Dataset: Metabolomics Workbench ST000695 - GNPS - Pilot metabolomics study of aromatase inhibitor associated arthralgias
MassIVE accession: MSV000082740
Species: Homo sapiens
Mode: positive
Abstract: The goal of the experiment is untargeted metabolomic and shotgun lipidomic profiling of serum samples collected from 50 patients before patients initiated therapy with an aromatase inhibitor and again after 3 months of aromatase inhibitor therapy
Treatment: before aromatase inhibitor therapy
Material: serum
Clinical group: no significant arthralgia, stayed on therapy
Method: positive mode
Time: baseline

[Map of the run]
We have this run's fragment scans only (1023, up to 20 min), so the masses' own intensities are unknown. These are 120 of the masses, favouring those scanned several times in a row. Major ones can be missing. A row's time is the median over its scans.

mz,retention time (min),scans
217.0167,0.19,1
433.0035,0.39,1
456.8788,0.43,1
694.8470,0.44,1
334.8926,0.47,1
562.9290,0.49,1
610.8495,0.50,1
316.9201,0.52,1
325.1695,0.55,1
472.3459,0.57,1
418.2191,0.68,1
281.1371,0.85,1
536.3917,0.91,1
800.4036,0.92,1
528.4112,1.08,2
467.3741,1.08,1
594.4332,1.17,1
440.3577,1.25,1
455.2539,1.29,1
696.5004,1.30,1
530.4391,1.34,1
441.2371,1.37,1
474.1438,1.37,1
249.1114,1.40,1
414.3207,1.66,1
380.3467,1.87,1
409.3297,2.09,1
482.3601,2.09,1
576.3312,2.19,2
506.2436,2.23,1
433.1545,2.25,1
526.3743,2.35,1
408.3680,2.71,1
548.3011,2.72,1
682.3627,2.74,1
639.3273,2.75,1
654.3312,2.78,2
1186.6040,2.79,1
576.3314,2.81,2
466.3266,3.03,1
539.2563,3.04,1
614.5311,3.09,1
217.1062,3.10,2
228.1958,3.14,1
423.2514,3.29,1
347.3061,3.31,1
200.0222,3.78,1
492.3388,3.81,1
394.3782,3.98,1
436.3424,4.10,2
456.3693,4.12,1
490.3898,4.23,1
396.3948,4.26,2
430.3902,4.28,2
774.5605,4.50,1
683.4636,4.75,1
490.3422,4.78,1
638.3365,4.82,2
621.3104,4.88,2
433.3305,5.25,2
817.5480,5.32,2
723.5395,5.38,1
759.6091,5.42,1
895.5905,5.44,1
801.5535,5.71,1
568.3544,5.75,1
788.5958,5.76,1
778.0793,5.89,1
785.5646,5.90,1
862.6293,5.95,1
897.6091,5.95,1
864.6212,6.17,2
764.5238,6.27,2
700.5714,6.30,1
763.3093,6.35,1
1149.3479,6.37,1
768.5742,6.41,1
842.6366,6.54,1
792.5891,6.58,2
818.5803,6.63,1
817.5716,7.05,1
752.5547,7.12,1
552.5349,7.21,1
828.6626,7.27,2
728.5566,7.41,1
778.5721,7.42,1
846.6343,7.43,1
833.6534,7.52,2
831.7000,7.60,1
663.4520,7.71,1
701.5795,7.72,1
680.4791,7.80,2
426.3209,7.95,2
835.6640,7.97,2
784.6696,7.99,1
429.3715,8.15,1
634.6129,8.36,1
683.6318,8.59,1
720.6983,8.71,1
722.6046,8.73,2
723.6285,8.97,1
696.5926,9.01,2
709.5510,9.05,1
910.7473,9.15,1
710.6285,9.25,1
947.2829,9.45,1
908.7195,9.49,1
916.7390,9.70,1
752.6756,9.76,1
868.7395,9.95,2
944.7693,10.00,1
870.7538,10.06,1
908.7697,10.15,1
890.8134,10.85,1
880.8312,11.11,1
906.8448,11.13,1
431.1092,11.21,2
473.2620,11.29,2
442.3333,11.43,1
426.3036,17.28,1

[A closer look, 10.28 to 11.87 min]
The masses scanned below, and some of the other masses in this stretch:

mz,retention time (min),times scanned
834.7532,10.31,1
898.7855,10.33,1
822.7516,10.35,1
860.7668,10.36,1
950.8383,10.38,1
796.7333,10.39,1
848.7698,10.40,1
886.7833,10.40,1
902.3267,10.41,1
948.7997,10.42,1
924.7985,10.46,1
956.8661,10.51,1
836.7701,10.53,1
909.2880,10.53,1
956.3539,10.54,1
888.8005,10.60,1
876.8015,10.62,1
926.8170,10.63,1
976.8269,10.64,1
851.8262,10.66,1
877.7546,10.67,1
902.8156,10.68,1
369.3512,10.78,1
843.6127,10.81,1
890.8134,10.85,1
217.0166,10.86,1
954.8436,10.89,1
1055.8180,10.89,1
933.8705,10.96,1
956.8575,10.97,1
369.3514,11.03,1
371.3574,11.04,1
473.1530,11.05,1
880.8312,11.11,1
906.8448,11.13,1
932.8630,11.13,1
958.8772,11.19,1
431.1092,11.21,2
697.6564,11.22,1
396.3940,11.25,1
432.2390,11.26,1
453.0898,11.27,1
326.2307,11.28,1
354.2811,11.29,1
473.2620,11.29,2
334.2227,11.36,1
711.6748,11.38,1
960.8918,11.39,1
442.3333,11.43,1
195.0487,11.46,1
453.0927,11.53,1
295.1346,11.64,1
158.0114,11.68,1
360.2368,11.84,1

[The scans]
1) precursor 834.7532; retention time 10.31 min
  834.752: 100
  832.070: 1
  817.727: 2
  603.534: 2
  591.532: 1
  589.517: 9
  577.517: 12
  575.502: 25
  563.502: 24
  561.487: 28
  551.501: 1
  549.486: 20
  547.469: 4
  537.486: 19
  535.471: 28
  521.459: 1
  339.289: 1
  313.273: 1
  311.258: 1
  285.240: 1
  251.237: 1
[M+NH4]+ of TG 49:2, C52H96O6 (rule-based lipid annotation).
Peaks:
313.273: C19H37O3+
535.471: C34H63O4+
537.486: C34H65O4+
549.486: C35H65O4+
561.487: C36H65O4+
563.502: C36H67O4+
575.502: C37H67O4+
577.517: C37H69O4+
589.517: C38H69O4+
591.532: C38H71O4+
603.534: C39H71O4+
817.727: C52H97O6+
834.752: precursor

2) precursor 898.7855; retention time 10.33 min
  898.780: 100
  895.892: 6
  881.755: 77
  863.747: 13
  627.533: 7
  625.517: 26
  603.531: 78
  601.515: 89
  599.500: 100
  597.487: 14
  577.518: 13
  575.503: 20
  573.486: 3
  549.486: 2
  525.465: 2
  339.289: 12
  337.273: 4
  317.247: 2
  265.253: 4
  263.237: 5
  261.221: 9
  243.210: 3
[M+NH4]+ of TG 54:5, C57H100O6 (rule-based lipid annotation).
Peaks:
261.221: C18H29O+
263.237: C18H31O+
265.253: C18H33O+
339.289: C21H39O3+
575.503: C37H67O4+
577.518: C37H69O4+
597.487: C39H65O4+
599.500: C39H67O4+
601.515: C39H69O4+
603.531: C39H71O4+
625.517: C41H69O4+
627.533: C41H71O4+
863.747: C57H99O5+
881.755: C57H101O6+
898.780: precursor

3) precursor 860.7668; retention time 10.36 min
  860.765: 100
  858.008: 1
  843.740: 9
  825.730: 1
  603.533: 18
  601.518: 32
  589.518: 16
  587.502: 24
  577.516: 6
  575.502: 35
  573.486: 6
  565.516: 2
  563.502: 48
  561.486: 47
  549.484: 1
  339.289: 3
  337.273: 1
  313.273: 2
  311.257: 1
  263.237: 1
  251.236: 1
Lipid: TG 51:3 (C54H98O6, [M+NH4]+).
Peaks:
339.289: C21H39O3+
561.486: C36H65O4+
563.502: C36H67O4+
565.516: C36H69O4+
573.486: C37H65O4+
575.502: C37H67O4+
577.516: C37H69O4+
587.502: C38H67O4+
589.518: C38H69O4+
601.518: C39H69O4+
603.533: C39H71O4+
843.740: C54H99O6+
860.765: precursor

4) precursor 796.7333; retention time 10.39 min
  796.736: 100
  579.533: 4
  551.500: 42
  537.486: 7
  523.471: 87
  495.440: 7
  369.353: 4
Ion C49H98NO6+, likely [M+NH4]+ of C49H94O6; structure open. (p = 0.96). Class: Glycerolipids.
Peaks:
369.353: C27H45+
495.440: C31H59O4+
523.471: C33H63O4+
537.486: C34H65O4+
579.533: C37H71O4+
796.736: precursor

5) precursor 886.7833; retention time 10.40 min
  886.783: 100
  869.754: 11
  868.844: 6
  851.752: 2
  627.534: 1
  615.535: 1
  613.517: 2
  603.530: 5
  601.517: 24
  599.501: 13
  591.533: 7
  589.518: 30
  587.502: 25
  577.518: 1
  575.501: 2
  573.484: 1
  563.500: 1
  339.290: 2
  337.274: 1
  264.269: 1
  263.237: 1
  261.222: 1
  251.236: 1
[M+NH4]+ of TG 53:4, C56H100O6 (rule-based lipid annotation).
Peaks:
337.274: C21H37O3+
339.290: C21H39O3+
575.501: C37H67O4+
587.502: C38H67O4+
589.518: C38H69O4+
591.533: C38H71O4+
599.501: C39H67O4+
601.517: C39H69O4+
613.517: C40H69O4+
615.535: C40H71O4+
851.752: C56H99O5+
869.754: C56H101O6+
886.783: precursor

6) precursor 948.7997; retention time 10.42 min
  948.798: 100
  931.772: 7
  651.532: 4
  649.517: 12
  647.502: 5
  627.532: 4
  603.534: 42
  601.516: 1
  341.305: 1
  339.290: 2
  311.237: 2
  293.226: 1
Lipid: TG 58:8 (C61H102O6, [M+NH4]+).
Peaks:
311.237: C22H31O+
603.534: C39H71O4+
627.532: C41H71O4+
647.502: C43H67O4+
649.517: C43H69O4+
651.532: C43H71O4+
931.772: C61H103O6+
948.798: precursor

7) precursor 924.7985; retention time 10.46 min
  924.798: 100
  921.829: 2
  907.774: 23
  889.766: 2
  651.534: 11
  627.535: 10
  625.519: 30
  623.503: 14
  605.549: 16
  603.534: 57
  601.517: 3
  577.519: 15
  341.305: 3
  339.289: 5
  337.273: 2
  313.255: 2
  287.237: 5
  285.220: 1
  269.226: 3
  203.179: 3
triacylglycerol; TG 56:6; C59H102O6; [M+NH4]+.
Peaks:
203.179: C15H23+
269.226: C20H29+
287.237: C20H31O+
313.255: C22H33O+
339.289: C21H39O3+
341.305: C21H41O3+
577.519: C37H69O4+
601.517: C39H69O4+
603.534: C39H71O4+
605.549: C39H73O4+
623.503: C41H67O4+
625.519: C41H69O4+
627.535: C41H71O4+
651.534: C43H71O4+
907.774: C59H103O6+
924.798: precursor

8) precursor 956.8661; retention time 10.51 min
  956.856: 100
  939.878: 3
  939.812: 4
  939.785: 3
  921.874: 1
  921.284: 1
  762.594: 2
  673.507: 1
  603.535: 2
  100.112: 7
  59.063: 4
Ion formula probably C61H114NO6+.

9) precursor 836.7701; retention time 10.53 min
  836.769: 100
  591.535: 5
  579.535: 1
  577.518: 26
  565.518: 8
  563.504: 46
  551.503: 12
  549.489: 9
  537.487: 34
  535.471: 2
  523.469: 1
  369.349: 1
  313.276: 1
Lipid: TG 49:1 (C52H98O6, [M+NH4]+).
Peaks:
535.471: C34H63O4+
537.487: C34H65O4+
549.489: C35H65O4+
551.503: C35H67O4+
563.504: C36H67O4+
565.518: C36H69O4+
577.518: C37H69O4+
591.535: C38H71O4+
836.769: precursor

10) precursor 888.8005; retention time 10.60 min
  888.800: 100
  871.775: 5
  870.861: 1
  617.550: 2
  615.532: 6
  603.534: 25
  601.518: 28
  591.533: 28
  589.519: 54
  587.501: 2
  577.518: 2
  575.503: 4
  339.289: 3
[M+NH4]+ of TG 53:3, C56H102O6 (rule-based lipid annotation).
Peaks:
339.289: C21H39O3+
575.503: C37H67O4+
577.518: C37H69O4+
587.501: C38H67O4+
589.519: C38H69O4+
591.533: C38H71O4+
601.518: C39H69O4+
603.534: C39H71O4+
615.532: C40H71O4+
871.775: C56H103O6+
888.800: precursor

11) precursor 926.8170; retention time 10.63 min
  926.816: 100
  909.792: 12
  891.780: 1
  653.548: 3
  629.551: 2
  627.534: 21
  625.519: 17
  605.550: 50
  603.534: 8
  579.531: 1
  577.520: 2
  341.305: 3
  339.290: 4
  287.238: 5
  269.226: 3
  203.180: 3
[M+NH4]+ of TG 56:5, C59H104O6 (rule-based lipid annotation). Sum composition; the individual chains are not resolved.
Peaks:
203.180: C15H23+
269.226: C20H29+
287.238: C20H31O+
339.290: C21H39O3+
341.305: C21H41O3+
577.520: C37H69O4+
603.534: C39H71O4+
605.550: C39H73O4+
625.519: C41H69O4+
627.534: C41H71O4+
653.548: C43H73O4+
909.792: C59H105O6+
926.816: precursor

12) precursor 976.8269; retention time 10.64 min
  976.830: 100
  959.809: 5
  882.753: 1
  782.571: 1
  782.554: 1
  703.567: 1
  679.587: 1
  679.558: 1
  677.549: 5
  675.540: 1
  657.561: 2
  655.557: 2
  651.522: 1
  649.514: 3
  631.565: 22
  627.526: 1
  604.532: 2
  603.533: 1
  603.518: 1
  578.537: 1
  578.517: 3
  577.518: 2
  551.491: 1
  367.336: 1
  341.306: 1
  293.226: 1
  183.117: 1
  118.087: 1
Lipid: TG 60:8 (C63H106O6, [M+NH4]+).
Peaks:
577.518: C37H69O4+
578.517: C36H68NO4+
603.518: C42H67O2+
604.532: C38H70NO4+
631.565: C41H75O4+
657.561: C46H73O2+
675.540: C45H71O4+
677.549: C45H73O4+
703.567: C47H75O4+
882.753: C56H100NO6+
959.809: C63H107O6+
976.830: precursor

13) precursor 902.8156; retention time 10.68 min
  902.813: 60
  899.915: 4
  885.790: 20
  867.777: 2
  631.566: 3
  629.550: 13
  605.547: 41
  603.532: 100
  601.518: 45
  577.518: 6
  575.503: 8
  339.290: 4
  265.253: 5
Lipid: TG 54:3 (C57H104O6, [M+NH4]+).
Peaks:
265.253: C18H33O+
575.503: C37H67O4+
577.518: C37H69O4+
601.518: C39H69O4+
603.532: C39H71O4+
605.547: C39H73O4+
629.550: C41H73O4+
885.790: C57H105O6+
902.813: precursor

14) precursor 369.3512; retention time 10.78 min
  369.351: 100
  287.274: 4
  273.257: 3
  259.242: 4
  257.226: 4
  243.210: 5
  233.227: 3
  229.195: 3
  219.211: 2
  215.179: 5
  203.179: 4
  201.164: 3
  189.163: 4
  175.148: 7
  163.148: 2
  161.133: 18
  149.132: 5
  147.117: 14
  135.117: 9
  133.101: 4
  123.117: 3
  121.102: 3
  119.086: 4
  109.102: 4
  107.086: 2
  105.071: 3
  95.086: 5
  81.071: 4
Ion formula C27H45+; adduct and structure open. (p = 1.00).
Peaks:
81.071: C6H9+
95.086: C7H11+
105.071: C8H9+
107.086: C8H11+
109.102: C8H13+
119.086: C9H11+
121.102: C9H13+
123.117: C9H15+
133.101: C10H13+
135.117: C10H15+
147.117: C11H15+
149.132: C11H17+
161.133: C12H17+
163.148: C12H19+
175.148: C13H19+
189.163: C14H21+
201.164: C15H21+
203.179: C15H23+
215.179: C16H23+
219.211: C16H27+
229.195: C17H25+
233.227: C17H29+
243.210: C18H27+
257.226: C19H29+
259.242: C19H31+
273.257: C20H33+
287.274: C21H35+
369.351: precursor

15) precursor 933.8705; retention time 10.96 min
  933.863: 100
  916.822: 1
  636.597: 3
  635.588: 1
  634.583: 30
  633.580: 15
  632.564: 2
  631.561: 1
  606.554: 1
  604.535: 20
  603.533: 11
Ion formula probably C59H114NO6+. The selected precursor is its M+1 isotope peak. (p = 0.84)

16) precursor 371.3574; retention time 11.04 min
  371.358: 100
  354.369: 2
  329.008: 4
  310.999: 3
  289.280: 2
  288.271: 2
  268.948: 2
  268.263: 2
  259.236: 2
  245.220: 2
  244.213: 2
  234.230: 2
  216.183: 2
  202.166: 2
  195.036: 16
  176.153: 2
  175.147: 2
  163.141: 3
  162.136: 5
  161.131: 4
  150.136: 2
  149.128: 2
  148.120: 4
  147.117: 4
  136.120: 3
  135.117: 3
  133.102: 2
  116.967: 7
Ion formula probably C27H45+. The selected precursor is its M+2 isotope peak.

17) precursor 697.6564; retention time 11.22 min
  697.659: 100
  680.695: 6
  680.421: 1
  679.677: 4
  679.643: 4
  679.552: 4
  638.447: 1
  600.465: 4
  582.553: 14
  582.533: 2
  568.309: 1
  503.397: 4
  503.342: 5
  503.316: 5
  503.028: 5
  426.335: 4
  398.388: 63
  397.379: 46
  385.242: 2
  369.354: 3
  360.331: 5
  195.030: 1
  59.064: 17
A weak lead: FA 22:1 amide, C22H43NO, [2M+Na]+. Another ion of the same compound would help confirm this. (p = 0.55).
Peaks:
369.354: C27H45+
697.659: precursor

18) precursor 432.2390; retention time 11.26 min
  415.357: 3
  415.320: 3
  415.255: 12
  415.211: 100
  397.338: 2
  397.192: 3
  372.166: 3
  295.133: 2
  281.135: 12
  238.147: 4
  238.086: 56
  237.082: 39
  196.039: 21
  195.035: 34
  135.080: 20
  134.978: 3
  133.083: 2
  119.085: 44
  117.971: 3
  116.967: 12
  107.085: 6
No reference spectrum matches. No confident formula. Neutral losses: NH3 to 415.211.

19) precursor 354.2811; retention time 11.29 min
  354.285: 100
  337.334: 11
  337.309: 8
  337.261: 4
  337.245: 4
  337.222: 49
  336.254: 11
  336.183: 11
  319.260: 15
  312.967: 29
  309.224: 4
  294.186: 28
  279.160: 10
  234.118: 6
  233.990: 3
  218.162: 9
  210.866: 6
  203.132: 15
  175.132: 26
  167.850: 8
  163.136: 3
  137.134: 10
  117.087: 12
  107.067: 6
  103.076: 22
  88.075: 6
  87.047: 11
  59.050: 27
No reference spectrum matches. No confident formula. Low-mass fragments fit 103.076 C5H11O2+, 88.075 C4H10NO+, 59.050 C3H7O+.

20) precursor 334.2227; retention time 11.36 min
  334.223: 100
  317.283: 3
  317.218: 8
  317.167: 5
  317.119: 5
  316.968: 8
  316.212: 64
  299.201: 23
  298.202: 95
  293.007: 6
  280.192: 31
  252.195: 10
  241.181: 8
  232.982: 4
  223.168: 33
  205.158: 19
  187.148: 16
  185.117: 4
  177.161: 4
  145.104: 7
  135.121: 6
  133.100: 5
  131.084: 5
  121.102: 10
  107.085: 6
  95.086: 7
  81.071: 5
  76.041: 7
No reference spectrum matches. Candidate ion formulas, none certain: C16H32NO6+, score 0.89. Top candidate: [M+H]+ of C16H31NO6. If C16H32NO6+: assigned product ions: 316.212 C16H30NO5+, 298.202 C16H28NO4+, 280.192 C16H26NO3+, 252.195 C15H26NO2+, 241.181 C14H25O3+, 223.168 C14H23O2+, 205.158 C14H21O+, 187.148 C14H19+, 121.102 C9H13+, 107.085 C8H11+, 95.086 C7H11+. Neutral losses: H2O to 316.212, 2 H2O to 298.202, 3 H2O to 280.192.

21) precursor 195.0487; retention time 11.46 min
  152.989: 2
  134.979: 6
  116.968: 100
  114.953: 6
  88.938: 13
Reads as inorganic or metal-containing ion. (p = 0.80)

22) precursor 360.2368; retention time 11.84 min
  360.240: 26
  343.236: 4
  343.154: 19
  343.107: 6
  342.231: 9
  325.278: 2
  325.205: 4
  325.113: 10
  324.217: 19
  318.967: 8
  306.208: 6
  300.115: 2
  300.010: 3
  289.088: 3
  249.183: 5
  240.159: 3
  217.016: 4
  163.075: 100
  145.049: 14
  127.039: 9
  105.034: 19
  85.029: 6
Ion formula probably C18H34NO6+. This spectrum alone may not be enough to confirm it. (p = 0.74).
Peaks:
85.029: C4H5O2+
105.034: C7H5O+
127.039: C6H7O3+
145.049: C6H9O4+
163.075: C10H11O2+
306.208: C18H28NO3+
324.217: C18H30NO4+
360.240: precursor
Chance of each structure for C18H33NO6 [M+H]+:
0.08 COC(=O)CCC(=O)OCCOCCN1C(C)(C)CC(O)CC1(C)C (in silico)
0.04 COC(=O)CCC(=O)OC1CC(C)(C)N(OCC(C)(C)O)C(C)(C)C1
0.88 other

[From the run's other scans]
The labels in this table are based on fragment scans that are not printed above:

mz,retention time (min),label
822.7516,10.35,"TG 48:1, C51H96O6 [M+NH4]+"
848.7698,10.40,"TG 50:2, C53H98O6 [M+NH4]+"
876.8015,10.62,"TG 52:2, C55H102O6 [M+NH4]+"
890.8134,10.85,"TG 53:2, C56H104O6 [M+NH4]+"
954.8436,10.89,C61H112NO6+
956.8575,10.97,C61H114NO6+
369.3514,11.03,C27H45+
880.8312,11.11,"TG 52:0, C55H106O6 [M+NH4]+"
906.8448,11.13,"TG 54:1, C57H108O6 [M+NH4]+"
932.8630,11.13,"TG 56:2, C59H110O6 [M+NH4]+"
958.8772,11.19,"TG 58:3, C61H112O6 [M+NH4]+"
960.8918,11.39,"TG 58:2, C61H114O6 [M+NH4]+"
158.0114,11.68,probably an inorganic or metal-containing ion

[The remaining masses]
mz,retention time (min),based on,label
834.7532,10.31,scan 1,"TG 49:2, C52H96O6 [M+NH4]+"
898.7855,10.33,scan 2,"TG 54:5, C57H100O6 [M+NH4]+"
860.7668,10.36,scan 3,"TG 51:3, C54H98O6 [M+NH4]+"
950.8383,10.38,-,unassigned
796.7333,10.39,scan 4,probably C49H94O6 [M+NH4]+
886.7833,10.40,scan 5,"TG 53:4, C56H100O6 [M+NH4]+"
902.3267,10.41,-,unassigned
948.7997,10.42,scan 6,"TG 58:8, C61H102O6 [M+NH4]+"
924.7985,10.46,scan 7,"TG 56:6, C59H102O6 [M+NH4]+"
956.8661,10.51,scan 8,tentatively C61H114NO6+
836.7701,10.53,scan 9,"TG 49:1, C52H98O6 [M+NH4]+"
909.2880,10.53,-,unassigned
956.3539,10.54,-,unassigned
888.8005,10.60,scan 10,"TG 53:3, C56H102O6 [M+NH4]+"
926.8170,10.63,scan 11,"TG 56:5, C59H104O6 [M+NH4]+"
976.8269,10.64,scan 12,"TG 60:8, C63H106O6 [M+NH4]+"
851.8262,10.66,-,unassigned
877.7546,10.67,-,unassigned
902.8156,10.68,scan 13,"TG 54:3, C57H104O6 [M+NH4]+"
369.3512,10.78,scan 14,C27H45+
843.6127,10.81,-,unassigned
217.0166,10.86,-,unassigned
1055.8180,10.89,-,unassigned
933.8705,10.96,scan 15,perhaps an isotope peak of C59H114NO6+
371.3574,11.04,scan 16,perhaps an isotope peak of C27H45+
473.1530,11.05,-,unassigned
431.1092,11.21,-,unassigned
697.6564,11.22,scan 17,"tentatively FA 22:1 amide, C22H43NO [2M+Na]+, usually a lab contaminant"
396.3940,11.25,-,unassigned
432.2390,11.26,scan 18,unassigned
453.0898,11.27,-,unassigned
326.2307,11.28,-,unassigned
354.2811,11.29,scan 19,unassigned
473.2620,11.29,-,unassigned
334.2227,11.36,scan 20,unassigned
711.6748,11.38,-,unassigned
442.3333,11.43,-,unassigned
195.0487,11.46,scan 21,probably an inorganic or metal-containing ion
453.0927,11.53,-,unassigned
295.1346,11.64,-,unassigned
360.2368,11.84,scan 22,tentatively C18H34NO6+